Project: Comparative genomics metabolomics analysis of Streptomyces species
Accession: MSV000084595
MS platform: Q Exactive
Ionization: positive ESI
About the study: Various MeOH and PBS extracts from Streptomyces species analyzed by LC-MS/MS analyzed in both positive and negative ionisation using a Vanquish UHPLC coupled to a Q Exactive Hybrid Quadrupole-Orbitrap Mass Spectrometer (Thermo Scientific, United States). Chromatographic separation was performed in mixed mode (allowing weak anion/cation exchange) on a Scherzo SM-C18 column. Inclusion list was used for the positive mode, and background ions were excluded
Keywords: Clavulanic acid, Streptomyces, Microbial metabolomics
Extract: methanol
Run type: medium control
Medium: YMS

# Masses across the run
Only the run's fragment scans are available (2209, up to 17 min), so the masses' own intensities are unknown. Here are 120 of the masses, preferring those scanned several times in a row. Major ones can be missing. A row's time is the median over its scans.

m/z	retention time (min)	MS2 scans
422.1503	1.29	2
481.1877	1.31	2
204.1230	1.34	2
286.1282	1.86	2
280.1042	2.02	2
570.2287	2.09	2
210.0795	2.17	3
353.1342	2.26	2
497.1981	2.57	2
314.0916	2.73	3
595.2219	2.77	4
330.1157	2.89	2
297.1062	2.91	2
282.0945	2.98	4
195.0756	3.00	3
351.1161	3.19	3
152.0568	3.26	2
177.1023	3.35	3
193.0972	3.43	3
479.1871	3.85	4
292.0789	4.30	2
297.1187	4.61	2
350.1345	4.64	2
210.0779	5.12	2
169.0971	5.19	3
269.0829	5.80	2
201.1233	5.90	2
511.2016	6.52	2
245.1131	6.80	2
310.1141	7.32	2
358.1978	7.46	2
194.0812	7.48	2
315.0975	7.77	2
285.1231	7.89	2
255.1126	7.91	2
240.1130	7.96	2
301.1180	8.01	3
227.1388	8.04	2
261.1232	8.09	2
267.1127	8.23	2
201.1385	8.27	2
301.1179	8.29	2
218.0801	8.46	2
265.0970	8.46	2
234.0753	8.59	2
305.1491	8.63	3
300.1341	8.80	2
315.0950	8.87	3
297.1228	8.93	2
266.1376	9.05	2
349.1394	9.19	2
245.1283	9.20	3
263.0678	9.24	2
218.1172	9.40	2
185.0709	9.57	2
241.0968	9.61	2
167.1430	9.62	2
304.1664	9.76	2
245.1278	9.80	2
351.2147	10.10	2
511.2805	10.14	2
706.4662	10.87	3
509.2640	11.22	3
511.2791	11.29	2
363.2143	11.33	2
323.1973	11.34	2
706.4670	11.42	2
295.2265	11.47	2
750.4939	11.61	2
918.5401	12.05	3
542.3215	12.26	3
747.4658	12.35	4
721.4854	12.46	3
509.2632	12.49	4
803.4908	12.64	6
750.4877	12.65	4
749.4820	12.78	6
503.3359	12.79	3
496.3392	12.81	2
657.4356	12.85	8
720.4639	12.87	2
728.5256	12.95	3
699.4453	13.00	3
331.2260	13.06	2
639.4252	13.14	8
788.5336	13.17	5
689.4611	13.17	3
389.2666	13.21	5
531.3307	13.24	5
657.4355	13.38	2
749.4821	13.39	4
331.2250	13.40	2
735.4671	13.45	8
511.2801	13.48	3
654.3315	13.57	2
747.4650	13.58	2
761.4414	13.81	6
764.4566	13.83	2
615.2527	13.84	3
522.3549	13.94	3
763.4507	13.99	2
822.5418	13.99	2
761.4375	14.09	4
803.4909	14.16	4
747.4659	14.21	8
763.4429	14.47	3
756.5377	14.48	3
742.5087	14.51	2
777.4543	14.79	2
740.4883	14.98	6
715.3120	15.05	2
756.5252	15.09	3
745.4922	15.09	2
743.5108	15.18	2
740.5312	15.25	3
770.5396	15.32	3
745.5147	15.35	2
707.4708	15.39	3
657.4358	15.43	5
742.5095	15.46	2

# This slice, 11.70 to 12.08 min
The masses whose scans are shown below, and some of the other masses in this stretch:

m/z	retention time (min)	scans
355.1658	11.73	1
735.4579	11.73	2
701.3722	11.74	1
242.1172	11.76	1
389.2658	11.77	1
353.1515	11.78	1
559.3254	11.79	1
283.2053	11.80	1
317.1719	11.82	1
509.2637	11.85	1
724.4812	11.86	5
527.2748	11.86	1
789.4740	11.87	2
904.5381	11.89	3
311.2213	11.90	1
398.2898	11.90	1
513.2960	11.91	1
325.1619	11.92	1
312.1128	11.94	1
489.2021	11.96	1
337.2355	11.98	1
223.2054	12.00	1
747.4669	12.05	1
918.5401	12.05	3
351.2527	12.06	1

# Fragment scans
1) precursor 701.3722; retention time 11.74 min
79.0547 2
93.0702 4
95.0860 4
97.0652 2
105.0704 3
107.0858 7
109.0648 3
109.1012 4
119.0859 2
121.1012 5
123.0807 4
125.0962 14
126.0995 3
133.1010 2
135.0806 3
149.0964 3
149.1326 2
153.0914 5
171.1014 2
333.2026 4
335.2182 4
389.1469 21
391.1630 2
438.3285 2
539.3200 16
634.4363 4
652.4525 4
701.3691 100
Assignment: Mass differences fit C6H10O5 to 539.3200. Low-mass fragments fit 171.1014 C9H15O3+, 153.0914 C9H13O2+, 149.1326 C11H17+, 149.0964 C10H13O+, 135.0806 C9H11O+, 133.1010 C10H13+, 125.0962 C8H13O+, 123.0807 C8H11O+, 121.1012 C9H13+, 119.0859 C9H11+, 109.1012 C8H13+, 109.0648 C7H9O+, 107.0858 C8H11+, 105.0704 C8H9+, 97.0652 C6H9O+, 95.0860 C7H11+, 93.0702 C7H9+, 79.0547 C6H7+.

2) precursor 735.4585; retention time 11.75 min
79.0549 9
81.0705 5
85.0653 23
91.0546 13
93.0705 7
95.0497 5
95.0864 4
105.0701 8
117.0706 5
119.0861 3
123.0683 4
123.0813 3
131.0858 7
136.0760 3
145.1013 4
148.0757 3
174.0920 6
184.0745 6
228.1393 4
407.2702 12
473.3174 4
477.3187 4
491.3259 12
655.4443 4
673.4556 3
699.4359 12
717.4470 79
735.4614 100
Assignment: Low-mass fragments fit 131.0858 C10H11+, 105.0701 C8H9+, 95.0497 C6H7O+, 91.0546 C7H7+, 85.0653 C5H9O+. Often a marker: 91.0546 (benzyl or tropylium); isomers are possible.

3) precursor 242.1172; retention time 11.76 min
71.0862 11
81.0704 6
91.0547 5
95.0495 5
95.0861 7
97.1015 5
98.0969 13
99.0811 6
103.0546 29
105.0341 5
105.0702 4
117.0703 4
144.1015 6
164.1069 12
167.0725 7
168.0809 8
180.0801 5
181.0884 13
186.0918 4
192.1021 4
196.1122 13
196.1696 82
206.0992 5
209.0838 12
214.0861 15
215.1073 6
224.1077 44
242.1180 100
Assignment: Composition C15H16NO2+; not identified further.
Possible structures for C15H15NO2 [M+H]+ (probability):
- Mefenamic acid, Cc1cccc(Nc2ccccc2C(=O)O)c1C (16%)
- none of these (84%)
Peak formulas, by exact mass:
- m/z 242.1180 C15H16NO2+ (precursor)
- m/z 224.1077 C15H14NO+ loss of H2O
- m/z 215.1073 C14H15O2+ loss of HCN
- m/z 214.0861 C13H12NO2+ loss of C2H4
- m/z 209.0838 C14H11NO+•
- m/z 196.1122 C14H14N+ loss of CH2O2
- m/z 192.1021 C11H14NO2+ loss of C4H2
- m/z 186.0918 C12H12NO+ loss of C3H4O
- m/z 181.0884 C13H11N+•
- m/z 180.0801 C13H10N+ loss of C2H6O2
- m/z 168.0809 C12H10N+ loss of C3H6O2
- m/z 117.0703 C9H9+ loss of C6H7NO2
- m/z 105.0702 C8H9+ loss of C7H7NO2
- m/z 105.0341 C7H5O+ loss of C8H11NO
- m/z 103.0546 C8H7+ loss of C7H9NO2
- m/z 99.0811 C6H11O+ loss of C9H5NO
- m/z 95.0861 C7H11+ loss of C8H5NO2
- m/z 95.0495 C6H7O+ loss of C9H9NO
- m/z 91.0547 C7H7+ loss of C8H9NO2
- m/z 81.0704 C6H9+ loss of C9H7NO2
- m/z 71.0862 C5H11+ loss of C10H5NO2

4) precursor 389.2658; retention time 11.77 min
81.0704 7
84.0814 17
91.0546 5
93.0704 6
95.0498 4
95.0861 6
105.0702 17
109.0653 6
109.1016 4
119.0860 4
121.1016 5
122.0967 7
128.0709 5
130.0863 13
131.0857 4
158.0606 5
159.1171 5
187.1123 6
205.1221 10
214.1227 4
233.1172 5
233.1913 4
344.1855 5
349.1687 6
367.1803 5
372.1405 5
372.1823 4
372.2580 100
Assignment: Low-mass fragments fit 159.1171 C12H15+, 130.0863 C6H12NO2+, 122.0967 C8H12N+, 121.1016 C9H13+, 109.0653 C7H9O+, 105.0702 C8H9+, 95.0861 C7H11+, 93.0704 C7H9+, 81.0704 C6H9+.

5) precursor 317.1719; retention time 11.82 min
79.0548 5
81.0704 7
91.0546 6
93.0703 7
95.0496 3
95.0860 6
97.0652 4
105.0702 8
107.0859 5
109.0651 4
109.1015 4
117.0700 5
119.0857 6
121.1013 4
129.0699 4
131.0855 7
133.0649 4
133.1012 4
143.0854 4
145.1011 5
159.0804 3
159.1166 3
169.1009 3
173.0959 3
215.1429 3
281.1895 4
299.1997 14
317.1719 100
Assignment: Composition C17H26NaO4+; not identified further. This ion alone may not settle the call.
Peak formulas, by exact mass:
- m/z 317.1719 C17H26NaO4+ (precursor)
- m/z 215.1429 C15H19O+
- m/z 173.0959 C12H13O+
- m/z 169.1009 C13H13+
- m/z 159.1166 C12H15+ loss of C5H11NaO4
- m/z 159.0804 C11H11O+
- m/z 145.1011 C11H13+ loss of C6H13NaO4
- m/z 143.0854 C11H11+
- m/z 133.1012 C10H13+ loss of C7H13NaO4
- m/z 133.0649 C9H9O+ loss of C8H17NaO3
- m/z 131.0855 C10H11+ loss of C7H15NaO4
- m/z 129.0699 C10H9+
- m/z 121.1013 C9H13+ loss of C8H13NaO4
- m/z 119.0857 C9H11+ loss of C8H15NaO4
- m/z 117.0700 C9H9+
- m/z 109.1015 C8H13+
- m/z 109.0651 C7H9O+
- m/z 107.0859 C8H11+
- m/z 105.0702 C8H9+
- m/z 97.0652 C6H9O+
- m/z 95.0860 C7H11+
- m/z 95.0496 C6H7O+
- m/z 93.0703 C7H9+
- m/z 91.0546 C7H7+
- m/z 81.0704 C6H9+
- m/z 79.0548 C6H7+

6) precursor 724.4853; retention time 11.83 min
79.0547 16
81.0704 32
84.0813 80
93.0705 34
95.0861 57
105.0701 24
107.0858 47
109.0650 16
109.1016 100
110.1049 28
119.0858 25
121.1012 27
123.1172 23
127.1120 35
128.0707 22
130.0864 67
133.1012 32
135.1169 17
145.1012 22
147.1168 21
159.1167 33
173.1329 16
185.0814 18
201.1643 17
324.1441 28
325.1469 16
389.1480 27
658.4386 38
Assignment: Low-mass fragments fit 173.1329 C13H17+, 159.1167 C12H15+, 147.1168 C11H15+, 145.1012 C11H13+, 135.1169 C10H15+, 133.1012 C10H13+, 130.0864 C6H12NO2+, 128.0707 C6H10NO2+, 127.1120 C8H15O+, 123.1172 C9H15+, 121.1012 C9H13+, 119.0858 C9H11+, 109.1016 C8H13+, 109.0650 C7H9O+, 107.0858 C8H11+, 105.0701 C8H9+, 95.0861 C7H11+, 84.0813 C5H10N+, 81.0704 C6H9+, 79.0547 C6H7+. Often a marker: 84.0813 (lysine or pipecolate immonium); isomers are possible.

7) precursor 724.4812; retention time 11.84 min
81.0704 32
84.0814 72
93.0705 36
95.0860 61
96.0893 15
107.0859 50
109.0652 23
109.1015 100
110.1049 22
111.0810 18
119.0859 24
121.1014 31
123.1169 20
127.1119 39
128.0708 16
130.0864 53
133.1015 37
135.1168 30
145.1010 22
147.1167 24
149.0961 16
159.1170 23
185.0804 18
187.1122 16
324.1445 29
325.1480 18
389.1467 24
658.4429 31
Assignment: Low-mass fragments fit 159.1170 C12H15+, 149.0961 C10H13O+, 147.1167 C11H15+, 145.1010 C11H13+, 135.1168 C10H15+, 133.1015 C10H13+, 130.0864 C6H12NO2+, 128.0708 C6H10NO2+, 127.1119 C8H15O+, 123.1169 C9H15+, 121.1014 C9H13+, 119.0859 C9H11+, 111.0810 C7H11O+, 109.1015 C8H13+, 109.0652 C7H9O+, 107.0859 C8H11+, 95.0860 C7H11+, 93.0705 C7H9+, 81.0704 C6H9+.

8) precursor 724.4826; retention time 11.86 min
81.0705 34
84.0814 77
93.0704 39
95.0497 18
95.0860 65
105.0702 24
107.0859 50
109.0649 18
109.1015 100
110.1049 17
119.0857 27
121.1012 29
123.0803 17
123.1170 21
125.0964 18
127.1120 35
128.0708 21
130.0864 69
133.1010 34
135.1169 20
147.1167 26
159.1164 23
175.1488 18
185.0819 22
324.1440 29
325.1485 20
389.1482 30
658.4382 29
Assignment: Low-mass fragments fit 147.1167 C11H15+, 135.1169 C10H15+, 133.1010 C10H13+, 130.0864 C6H12NO2+, 128.0708 C6H10NO2+, 127.1120 C8H15O+, 125.0964 C8H13O+, 123.1170 C9H15+, 123.0803 C8H11O+, 121.1012 C9H13+, 119.0857 C9H11+, 109.1015 C8H13+, 109.0649 C7H9O+, 107.0859 C8H11+, 105.0702 C8H9+, 95.0860 C7H11+, 95.0497 C6H7O+, 93.0704 C7H9+, 84.0814 C5H10N+, 81.0705 C6H9+. Often a marker: 84.0814 (lysine or pipecolate immonium); isomers are possible.

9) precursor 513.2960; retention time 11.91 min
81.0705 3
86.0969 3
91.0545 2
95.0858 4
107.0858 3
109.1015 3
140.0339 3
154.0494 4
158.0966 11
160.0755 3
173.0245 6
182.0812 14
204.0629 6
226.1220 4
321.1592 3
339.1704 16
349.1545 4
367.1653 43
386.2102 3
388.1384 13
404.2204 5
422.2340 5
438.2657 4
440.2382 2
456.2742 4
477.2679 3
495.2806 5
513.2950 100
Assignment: Mass differences fit C3H9NO2 to 422.2340. Low-mass fragments fit 160.0755 C10H10NO+, 158.0966 C11H12N+, 109.1015 C8H13+, 107.0858 C8H11+, 95.0858 C7H11+, 91.0545 C7H7+, 86.0969 C5H12N+. Tentative formulas, best first: C29H41N2O6+, score 0.36.

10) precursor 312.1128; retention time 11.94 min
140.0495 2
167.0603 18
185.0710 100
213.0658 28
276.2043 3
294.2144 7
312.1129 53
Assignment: Likely formula C20H13N3O ([M+H]+, ion C20H14N3O+).
Possible structures for C20H13N3O [M+H]+ (probability):
- (1H-Indol-3-yl)(9H-pyrido[3,4-b]indol-1-yl)methanone, O=C(c1c[nH]c2ccccc12)c1nccc2c1[nH]c1ccccc12 (16%)
- Marinoquinoline F, O=C(c1c[nH]c2ccccc12)c1nc2ccccc2c2cc[nH]c12 (10%)
- none of these (74%)
Peak formulas, by exact mass:
- m/z 312.1129 C20H14N3O+ (precursor)
- m/z 185.0710 C11H9N2O+ loss of C9H5N
- m/z 167.0603 C11H7N2+ loss of C9H7NO

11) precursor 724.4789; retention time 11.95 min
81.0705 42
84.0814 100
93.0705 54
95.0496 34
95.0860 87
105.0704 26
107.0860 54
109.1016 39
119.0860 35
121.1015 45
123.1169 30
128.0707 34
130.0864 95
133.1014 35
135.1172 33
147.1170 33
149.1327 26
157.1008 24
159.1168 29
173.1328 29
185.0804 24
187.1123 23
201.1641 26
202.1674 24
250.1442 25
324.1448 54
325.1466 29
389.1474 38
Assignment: Low-mass fragments fit 173.1328 C13H17+, 159.1168 C12H15+, 149.1327 C11H17+, 147.1170 C11H15+, 135.1172 C10H15+, 133.1014 C10H13+, 130.0864 C6H12NO2+, 128.0707 C6H10NO2+, 123.1169 C9H15+, 121.1015 C9H13+, 119.0860 C9H11+, 109.1016 C8H13+, 107.0860 C8H11+, 105.0704 C8H9+, 95.0860 C7H11+, 95.0496 C6H7O+, 93.0705 C7H9+.

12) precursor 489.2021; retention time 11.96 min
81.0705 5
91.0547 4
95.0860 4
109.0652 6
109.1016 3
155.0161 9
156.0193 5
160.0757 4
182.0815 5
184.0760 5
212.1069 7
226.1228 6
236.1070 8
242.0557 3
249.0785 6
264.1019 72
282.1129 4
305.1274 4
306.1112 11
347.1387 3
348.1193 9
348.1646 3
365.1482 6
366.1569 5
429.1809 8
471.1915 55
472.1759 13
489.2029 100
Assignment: Composition C28H29N2O6+; not identified further.
Peak formulas, by exact mass:
- m/z 489.2029 C28H29N2O6+ (precursor)
- m/z 472.1759 C28H26NO6+ loss of NH3
- m/z 471.1915 C28H27N2O5+ loss of H2O
- m/z 429.1809 C26H25N2O4+ loss of C2H4O2
- m/z 347.1387 C21H19N2O3+ loss of C7H10O3
- m/z 306.1112 C16H18O6+•
- m/z 282.1129 C17H16NO3+
- m/z 264.1019 C17H14NO2+
- m/z 236.1070 C16H14NO+
- m/z 226.1228 C15H16NO+
- m/z 212.1069 C14H14NO+
- m/z 184.0760 C12H10NO+
- m/z 182.0815 C9H12NO3+
- m/z 160.0757 C10H10NO+
- m/z 109.1016 C8H13+
- m/z 109.0652 C7H9O+
- m/z 95.0860 C7H11+
- m/z 91.0547 C7H7+
- m/z 81.0705 C6H9+

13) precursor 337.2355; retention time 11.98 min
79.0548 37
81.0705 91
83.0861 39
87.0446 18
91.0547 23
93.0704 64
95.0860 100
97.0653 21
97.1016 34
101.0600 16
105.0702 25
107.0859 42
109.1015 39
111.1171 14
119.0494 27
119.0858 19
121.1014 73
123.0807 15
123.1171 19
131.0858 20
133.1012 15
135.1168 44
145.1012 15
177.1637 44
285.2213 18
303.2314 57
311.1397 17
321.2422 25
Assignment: Composition C20H33O4+; not identified further.
Peak formulas, by exact mass:
- m/z 177.1637 C13H21+ loss of C7H12O4
- m/z 145.1012 C11H13+ loss of C9H20O4
- m/z 135.1168 C10H15+
- m/z 133.1012 C10H13+
- m/z 131.0858 C10H11+
- m/z 123.1171 C9H15+
- m/z 123.0807 C8H11O+
- m/z 121.1014 C9H13+
- m/z 119.0858 C9H11+
- m/z 119.0494 C8H7O+
- m/z 111.1171 C8H15+
- m/z 109.1015 C8H13+
- m/z 107.0859 C8H11+
- m/z 105.0702 C8H9+
- m/z 101.0600 C5H9O2+
- m/z 97.1016 C7H13+
- m/z 97.0653 C6H9O+
- m/z 95.0860 C7H11+
- m/z 93.0704 C7H9+
- m/z 91.0547 C7H7+
- m/z 87.0446 C4H7O2+
- m/z 83.0861 C6H11+
- m/z 81.0705 C6H9+
- m/z 79.0548 C6H7+

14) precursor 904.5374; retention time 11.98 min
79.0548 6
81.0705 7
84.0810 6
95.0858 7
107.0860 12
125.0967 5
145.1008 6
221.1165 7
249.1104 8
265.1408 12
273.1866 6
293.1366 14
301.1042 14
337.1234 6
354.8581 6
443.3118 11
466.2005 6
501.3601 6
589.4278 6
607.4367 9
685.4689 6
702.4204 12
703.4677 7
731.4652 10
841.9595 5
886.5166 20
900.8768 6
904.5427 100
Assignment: Low-mass fragments fit 125.0967 C8H13O+, 107.0860 C8H11+, 95.0858 C7H11+, 84.0810 C5H10N+, 79.0548 C6H7+. Often a marker: 84.0810 (lysine or pipecolate immonium); isomers are possible.

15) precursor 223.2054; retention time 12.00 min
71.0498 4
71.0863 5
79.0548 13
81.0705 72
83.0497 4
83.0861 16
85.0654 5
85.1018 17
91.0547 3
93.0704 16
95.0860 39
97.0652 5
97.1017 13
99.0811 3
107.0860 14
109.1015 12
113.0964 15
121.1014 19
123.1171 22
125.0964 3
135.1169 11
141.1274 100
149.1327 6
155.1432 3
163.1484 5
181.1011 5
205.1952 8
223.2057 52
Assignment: Likely formula C15H26O ([M+H]+, ion C15H27O+).
Possible structures for C15H26O [M+H]+ (probability):
- CCCCCCC(=O)C=CC1CCCCC1 (in silico) (7%)
- pentadeca-12,14-dien-7-one, C=CC=CCCCCC(=O)CCCCCC (4%)
- none of these (89%)
Peak formulas, by exact mass:
- m/z 223.2057 C15H27O+ (precursor)
- m/z 205.1952 C15H25+ loss of H2O
- m/z 163.1484 C12H19+ loss of C3H8O
- m/z 149.1327 C11H17+ loss of C4H10O
- m/z 141.1274 C9H17O+ loss of C6H10
- m/z 135.1169 C10H15+ loss of C5H12O
- m/z 123.1171 C9H15+ loss of C6H12O
- m/z 121.1014 C9H13+ loss of C6H14O
- m/z 113.0964 C7H13O+ loss of C8H14
- m/z 109.1015 C8H13+ loss of C7H14O
- m/z 107.0860 C8H11+ loss of C7H16O
- m/z 97.1017 C7H13+ loss of C8H14O
- m/z 97.0652 C6H9O+ loss of C9H18
- m/z 95.0860 C7H11+ loss of C8H16O
- m/z 93.0704 C7H9+ loss of C8H18O
- m/z 85.1018 C6H13+ loss of C9H14O
- m/z 85.0654 C5H9O+ loss of C10H18
- m/z 83.0861 C6H11+ loss of C9H16O
- m/z 81.0705 C6H9+ loss of C9H18O
- m/z 79.0548 C6H7+ loss of C9H20O
- m/z 71.0863 C5H11+ loss of C10H16O
- m/z 71.0498 C4H7O+ loss of C11H20

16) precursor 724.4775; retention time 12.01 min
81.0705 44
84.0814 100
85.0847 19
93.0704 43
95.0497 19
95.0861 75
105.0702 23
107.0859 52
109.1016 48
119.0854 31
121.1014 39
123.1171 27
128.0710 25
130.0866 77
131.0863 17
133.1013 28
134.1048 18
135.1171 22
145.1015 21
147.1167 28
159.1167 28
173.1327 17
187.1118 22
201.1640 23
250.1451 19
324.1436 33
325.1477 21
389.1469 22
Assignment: Low-mass fragments fit 173.1327 C13H17+, 159.1167 C12H15+, 147.1167 C11H15+, 145.1015 C11H13+, 135.1171 C10H15+, 133.1013 C10H13+, 130.0866 C6H12NO2+, 128.0710 C6H10NO2+, 123.1171 C9H15+, 121.1014 C9H13+, 119.0854 C9H11+, 109.1016 C8H13+, 107.0859 C8H11+, 105.0702 C8H9+, 95.0861 C7H11+, 95.0497 C6H7O+, 93.0704 C7H9+, 81.0705 C6H9+.

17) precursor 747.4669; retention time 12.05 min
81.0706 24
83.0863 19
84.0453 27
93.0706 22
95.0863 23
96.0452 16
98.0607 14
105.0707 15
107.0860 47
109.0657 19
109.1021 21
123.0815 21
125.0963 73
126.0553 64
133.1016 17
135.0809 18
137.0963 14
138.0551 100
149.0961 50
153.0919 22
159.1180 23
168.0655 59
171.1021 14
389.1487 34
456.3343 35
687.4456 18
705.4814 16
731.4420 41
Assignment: Ion formula probably C40H68NaO11+. This ion alone may not settle the call.
Peak formulas, by exact mass:
- m/z 687.4456 C38H64NaO9+ loss of C2H4O2
- m/z 171.1021 C9H15O3+
- m/z 159.1180 C12H15+
- m/z 153.0919 C9H13O2+
- m/z 149.0961 C10H13O+
- m/z 137.0963 C9H13O+
- m/z 135.0809 C9H11O+
- m/z 133.1016 C10H13+
- m/z 125.0963 C8H13O+
- m/z 123.0815 C8H11O+
- m/z 109.1021 C8H13+
- m/z 109.0657 C7H9O+
- m/z 107.0860 C8H11+
- m/z 105.0707 C8H9+
- m/z 95.0863 C7H11+
- m/z 93.0706 C7H9+
- m/z 83.0863 C6H11+
- m/z 81.0706 C6H9+

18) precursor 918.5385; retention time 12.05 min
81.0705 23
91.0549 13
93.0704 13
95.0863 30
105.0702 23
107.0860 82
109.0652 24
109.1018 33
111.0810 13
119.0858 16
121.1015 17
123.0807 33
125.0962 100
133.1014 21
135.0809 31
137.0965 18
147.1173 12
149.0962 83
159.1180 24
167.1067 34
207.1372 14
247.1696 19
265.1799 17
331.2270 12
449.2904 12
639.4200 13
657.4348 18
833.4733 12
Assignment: Likely formula C46H76O17 ([M+NH4]+, ion C46H80NO17+).
Peak formulas, by exact mass:
- m/z 449.2904 C26H41O6+
- m/z 331.2270 C21H31O3+
- m/z 265.1799 C16H25O3+
- m/z 247.1696 C16H23O2+
- m/z 167.1067 C10H15O2+
- m/z 159.1180 C12H15+
- m/z 149.0962 C10H13O+
- m/z 147.1173 C11H15+
- m/z 137.0965 C9H13O+
- m/z 135.0809 C9H11O+
- m/z 133.1014 C10H13+
- m/z 125.0962 C8H13O+
- m/z 123.0807 C8H11O+
- m/z 121.1015 C9H13+
- m/z 119.0858 C9H11+
- m/z 111.0810 C7H11O+
- m/z 109.1018 C8H13+
- m/z 109.0652 C7H9O+
- m/z 107.0860 C8H11+
- m/z 105.0702 C8H9+
- m/z 95.0863 C7H11+
- m/z 93.0704 C7H9+
- m/z 91.0549 C7H7+
- m/z 81.0705 C6H9+

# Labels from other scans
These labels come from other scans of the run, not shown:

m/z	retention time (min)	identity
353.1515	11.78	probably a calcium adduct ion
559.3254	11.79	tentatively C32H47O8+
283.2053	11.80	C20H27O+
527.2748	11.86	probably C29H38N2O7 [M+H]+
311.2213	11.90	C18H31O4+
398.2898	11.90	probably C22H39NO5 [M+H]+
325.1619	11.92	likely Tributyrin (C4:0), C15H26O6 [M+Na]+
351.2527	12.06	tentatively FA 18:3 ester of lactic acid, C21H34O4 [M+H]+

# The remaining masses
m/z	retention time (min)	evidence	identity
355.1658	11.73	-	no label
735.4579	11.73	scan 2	no label
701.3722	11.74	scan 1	no label
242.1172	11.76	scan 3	C15H16NO2+
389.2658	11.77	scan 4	no label
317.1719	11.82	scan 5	probably C17H26NaO4+
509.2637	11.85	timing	probably [M+H-H2O]+ of the molecule that gives 527.2748 (C29H38N2O7)
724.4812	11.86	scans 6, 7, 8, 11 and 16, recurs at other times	no label (perhaps background, or a peak's tail)
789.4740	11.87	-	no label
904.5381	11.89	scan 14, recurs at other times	no label (perhaps background, or a peak's tail)
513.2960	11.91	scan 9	no label
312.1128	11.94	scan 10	probably C20H13N3O [M+H]+
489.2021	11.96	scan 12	C28H29N2O6+
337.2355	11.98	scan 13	C20H33O4+
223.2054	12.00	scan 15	probably C15H26O [M+H]+
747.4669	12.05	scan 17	tentatively C40H68NaO11+
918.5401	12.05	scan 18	probably C46H76O17 [M+NH4]+

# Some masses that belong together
- At 11.86 min, 2 masses probably come from one molecule, C29H38N2O7: 527.2748 [M+H]+ and 509.2637 [M+H-H2O]+.